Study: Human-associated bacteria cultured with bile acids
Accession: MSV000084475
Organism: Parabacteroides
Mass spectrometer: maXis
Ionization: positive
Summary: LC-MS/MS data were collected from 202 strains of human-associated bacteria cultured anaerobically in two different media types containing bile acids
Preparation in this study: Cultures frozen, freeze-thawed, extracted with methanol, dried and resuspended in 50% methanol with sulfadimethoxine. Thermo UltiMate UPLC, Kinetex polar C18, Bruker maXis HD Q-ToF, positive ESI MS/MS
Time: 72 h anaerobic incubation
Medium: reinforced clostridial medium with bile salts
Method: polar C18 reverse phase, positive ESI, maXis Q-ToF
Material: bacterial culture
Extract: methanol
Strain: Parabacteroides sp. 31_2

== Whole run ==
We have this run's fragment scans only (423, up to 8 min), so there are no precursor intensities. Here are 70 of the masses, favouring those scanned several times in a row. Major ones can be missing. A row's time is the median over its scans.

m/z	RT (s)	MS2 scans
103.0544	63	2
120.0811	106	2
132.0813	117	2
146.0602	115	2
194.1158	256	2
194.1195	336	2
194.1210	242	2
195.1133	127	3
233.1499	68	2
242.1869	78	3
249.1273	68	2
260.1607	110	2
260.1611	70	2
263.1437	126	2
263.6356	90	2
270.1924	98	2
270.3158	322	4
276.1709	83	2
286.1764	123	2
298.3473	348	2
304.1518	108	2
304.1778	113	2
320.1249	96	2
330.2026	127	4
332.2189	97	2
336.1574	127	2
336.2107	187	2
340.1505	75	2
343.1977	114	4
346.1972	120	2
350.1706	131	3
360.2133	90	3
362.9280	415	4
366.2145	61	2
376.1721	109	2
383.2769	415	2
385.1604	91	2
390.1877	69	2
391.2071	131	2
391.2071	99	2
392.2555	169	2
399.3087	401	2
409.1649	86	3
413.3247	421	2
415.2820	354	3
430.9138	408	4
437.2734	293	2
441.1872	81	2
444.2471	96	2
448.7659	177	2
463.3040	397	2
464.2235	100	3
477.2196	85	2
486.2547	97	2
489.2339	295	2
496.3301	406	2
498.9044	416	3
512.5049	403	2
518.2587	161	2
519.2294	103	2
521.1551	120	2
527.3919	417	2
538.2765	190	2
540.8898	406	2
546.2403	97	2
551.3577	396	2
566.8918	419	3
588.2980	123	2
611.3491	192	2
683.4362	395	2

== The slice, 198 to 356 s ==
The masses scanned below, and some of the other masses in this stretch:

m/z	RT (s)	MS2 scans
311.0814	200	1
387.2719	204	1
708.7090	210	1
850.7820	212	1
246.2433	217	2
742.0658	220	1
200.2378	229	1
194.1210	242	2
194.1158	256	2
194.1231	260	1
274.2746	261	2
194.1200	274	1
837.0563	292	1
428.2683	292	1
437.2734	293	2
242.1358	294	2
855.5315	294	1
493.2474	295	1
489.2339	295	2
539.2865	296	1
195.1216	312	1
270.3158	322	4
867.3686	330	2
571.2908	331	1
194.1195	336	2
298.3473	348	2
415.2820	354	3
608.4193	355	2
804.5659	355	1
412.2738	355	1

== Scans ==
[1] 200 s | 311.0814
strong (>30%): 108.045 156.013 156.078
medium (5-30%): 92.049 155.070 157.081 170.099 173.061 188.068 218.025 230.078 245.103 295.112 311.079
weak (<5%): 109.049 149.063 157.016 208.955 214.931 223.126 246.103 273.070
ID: Peaks explained: 245.103 C12H13N4O2+, 188.068 C6H10N3O4+, 155.070 C8H11O3+, 108.045 C6H6NO+, 92.049 C6H6N+. [M+H]+ of C12H14N4O4S, probably Sulfadimethoxine, COc1cc(NS(=O)(=O)c2ccc(N)cc2)nc(OC)n1. Estimated probability 0.76.
Structure candidates for C12H14N4O4S [M+H]+, most likely first:
  Sulfadimethoxine, COc1cc(NS(=O)(=O)c2ccc(N)cc2)nc(OC)n1: 76%
  sulphamoprine, COc1cc(OC)nc(NS(=O)(=O)c2ccc(N)cc2)n1: 9%
  Sulfadoxine, COc1ncnc(NS(=O)(=O)c2ccc(N)cc2)c1OC: 5%
  other: 10%

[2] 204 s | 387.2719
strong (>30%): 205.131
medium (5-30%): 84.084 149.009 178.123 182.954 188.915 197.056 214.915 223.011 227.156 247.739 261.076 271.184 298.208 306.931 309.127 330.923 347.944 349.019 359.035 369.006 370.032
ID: Ion formula C20H36N4NaO2+; adduct and structure open. This scan alone may not settle the call. Estimated probability 0.91.

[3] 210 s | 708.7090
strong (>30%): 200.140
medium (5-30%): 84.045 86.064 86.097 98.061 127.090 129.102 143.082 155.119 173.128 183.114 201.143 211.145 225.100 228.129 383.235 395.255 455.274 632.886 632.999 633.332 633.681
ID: Fragments with one fitting formula: 155.119 C8H15N2O+, 86.097 C5H12N+, 84.045 C4H6NO+. No confident formula. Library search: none.

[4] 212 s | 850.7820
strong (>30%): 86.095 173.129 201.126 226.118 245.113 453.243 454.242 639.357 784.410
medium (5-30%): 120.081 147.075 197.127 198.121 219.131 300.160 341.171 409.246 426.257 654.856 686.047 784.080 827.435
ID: Tentative composition C53H104NO6+. This scan alone may not settle the call. Some main peaks are unassigned, so the spectrum may be mixed.

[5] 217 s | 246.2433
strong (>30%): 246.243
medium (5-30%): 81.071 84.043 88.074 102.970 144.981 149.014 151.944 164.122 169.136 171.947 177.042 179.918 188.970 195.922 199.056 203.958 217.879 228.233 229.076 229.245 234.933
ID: Precursor loses H2O to 228.233. Peaks explained: 228.233 C14H30NO+, 81.071 C6H9+. Tentative composition C14H32NO2+.

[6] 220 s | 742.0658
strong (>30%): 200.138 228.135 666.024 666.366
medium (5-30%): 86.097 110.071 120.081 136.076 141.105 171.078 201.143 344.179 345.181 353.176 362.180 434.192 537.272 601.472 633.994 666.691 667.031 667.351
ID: Precursor loses C2H5NO2 to 667.031. Fragments with one fitting formula: 136.076 C8H10NO+, 120.081 C8H10N+, 110.071 C5H8N3+, 86.097 C5H12N+. Possible markers: 136.076 (tyrosine immonium), 110.071 (histidine immonium), 86.097 (leucine or isoleucine immonium). No confident formula. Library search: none.

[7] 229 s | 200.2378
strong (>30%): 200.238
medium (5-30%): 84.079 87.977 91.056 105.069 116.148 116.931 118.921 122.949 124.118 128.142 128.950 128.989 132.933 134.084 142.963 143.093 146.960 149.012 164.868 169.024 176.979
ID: Tentative composition C13H30N+.

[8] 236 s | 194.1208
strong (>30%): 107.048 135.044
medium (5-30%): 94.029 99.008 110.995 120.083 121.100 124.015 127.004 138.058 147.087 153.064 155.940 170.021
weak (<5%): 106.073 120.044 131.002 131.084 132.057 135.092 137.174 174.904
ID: Precursor loses C4H8 to 138.058. No confident formula. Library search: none.

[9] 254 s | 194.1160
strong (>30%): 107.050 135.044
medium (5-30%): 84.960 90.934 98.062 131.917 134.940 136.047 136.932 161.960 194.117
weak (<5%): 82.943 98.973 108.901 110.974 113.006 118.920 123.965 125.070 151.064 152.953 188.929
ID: Precursor loses C3H9N to 135.044. No confident formula. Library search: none.

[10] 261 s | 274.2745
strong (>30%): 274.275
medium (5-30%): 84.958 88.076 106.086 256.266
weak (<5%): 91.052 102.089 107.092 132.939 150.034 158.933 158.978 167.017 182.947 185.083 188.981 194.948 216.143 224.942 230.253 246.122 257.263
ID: Fragments: 106.086 C4H12NO2+, 88.076 C4H10NO+. Ion formula C16H36NO2+; adduct and structure open.

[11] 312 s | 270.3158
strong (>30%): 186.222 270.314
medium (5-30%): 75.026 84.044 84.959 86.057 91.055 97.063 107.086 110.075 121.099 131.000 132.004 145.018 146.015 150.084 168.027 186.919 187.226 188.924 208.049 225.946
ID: Ion formula C18H40N+; adduct and structure open. Estimated probability 0.98.

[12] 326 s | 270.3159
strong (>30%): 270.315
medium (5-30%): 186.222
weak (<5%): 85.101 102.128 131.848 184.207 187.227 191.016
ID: Fragments: 186.222 C12H28N+, 184.207 C12H26N+, 102.128 C6H16N+, 85.101 C6H13+. Ion formula C18H40N+; adduct and structure open. Estimated probability 1.00.

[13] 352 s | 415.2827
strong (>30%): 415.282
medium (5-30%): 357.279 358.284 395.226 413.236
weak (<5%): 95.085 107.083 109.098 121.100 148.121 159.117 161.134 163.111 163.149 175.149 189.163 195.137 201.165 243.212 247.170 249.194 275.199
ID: Assigned ions: 357.279 C24H37O2+, 243.212 C18H27+, 195.137 C10H20NaO2+, 163.111 C11H15O+, 159.117 C12H15+, 95.085 C7H11+. Ion formula C24H40NaO4+; adduct and structure open. Estimated probability 1.00.

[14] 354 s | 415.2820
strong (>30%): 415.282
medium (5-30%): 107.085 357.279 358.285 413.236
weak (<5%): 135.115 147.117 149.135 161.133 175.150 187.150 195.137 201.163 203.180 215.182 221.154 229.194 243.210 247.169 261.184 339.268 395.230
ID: [M+Na]+ of C24H40O4: ChenoDeoxyCholic acid, CC(CCC(=O)O)C1CCC2C3C(O)CC4CC(O)CCC4(C)C3CCC12C, or an isomer much like it. Estimated probability 0.93.

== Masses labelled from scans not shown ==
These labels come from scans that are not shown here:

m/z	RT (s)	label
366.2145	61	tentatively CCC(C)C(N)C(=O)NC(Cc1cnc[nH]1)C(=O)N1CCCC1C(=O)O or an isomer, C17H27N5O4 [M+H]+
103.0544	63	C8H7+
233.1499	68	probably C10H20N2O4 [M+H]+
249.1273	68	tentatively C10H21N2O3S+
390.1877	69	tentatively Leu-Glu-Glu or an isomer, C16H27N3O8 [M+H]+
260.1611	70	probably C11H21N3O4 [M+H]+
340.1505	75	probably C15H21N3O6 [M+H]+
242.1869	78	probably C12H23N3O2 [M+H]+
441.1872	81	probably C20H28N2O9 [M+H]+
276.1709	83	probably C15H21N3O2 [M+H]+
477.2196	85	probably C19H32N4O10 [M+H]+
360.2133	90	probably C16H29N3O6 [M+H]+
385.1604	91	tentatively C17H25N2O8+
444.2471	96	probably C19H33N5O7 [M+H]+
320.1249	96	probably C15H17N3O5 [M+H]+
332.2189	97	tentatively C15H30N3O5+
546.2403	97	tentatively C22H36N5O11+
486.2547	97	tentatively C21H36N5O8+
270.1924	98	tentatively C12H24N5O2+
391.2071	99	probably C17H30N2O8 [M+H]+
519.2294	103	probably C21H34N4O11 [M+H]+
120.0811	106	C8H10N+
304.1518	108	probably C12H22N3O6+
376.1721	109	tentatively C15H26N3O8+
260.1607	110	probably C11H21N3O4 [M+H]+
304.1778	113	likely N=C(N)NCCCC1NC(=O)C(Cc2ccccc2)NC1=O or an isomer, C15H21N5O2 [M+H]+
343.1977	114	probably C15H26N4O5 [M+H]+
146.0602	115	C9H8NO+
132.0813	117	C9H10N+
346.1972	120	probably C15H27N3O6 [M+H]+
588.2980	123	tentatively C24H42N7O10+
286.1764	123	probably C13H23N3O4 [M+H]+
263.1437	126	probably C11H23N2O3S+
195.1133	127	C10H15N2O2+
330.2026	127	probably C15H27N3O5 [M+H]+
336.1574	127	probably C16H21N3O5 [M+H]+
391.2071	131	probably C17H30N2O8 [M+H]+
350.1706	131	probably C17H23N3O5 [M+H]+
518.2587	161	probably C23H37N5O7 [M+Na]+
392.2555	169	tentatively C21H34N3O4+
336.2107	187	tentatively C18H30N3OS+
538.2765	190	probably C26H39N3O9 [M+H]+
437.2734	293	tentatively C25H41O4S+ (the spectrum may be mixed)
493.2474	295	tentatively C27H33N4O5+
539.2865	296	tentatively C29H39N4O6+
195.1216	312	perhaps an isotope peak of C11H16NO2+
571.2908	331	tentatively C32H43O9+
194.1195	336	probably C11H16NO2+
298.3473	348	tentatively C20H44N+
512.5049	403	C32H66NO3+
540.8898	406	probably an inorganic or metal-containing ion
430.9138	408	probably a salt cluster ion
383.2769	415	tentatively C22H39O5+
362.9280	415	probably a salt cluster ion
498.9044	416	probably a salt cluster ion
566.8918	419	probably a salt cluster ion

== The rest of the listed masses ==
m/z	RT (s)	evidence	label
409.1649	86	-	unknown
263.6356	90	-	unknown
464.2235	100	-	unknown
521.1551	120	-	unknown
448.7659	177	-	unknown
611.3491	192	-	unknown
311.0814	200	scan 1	likely Sulfadimethoxine, C12H14N4O4S [M+H]+, often an added standard
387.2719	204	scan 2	probably C20H36N4NaO2+
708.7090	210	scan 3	unknown
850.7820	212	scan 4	tentatively C53H104NO6+ (the spectrum may be mixed)
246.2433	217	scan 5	tentatively C14H32NO2+
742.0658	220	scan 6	unknown
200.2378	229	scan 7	tentatively C13H30N+
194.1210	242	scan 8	unknown
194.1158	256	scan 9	unknown
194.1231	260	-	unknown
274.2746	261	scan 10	probably C16H36NO2+
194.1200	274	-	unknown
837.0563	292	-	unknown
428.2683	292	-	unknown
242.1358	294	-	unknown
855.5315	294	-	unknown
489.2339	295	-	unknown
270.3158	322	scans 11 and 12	C18H40N+
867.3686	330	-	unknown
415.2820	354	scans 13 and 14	ChenoDeoxyCholic acid or an isomer, C24H40O4 [M+Na]+
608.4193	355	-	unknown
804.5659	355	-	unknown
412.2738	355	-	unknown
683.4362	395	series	likely a PEG-type polymer or detergent, in a series with steps of C2H4O
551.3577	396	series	likely a PEG-type polymer or detergent, in a series with steps of C2H4O
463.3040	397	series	likely a PEG-type polymer or detergent, in a series with steps of C2H4O
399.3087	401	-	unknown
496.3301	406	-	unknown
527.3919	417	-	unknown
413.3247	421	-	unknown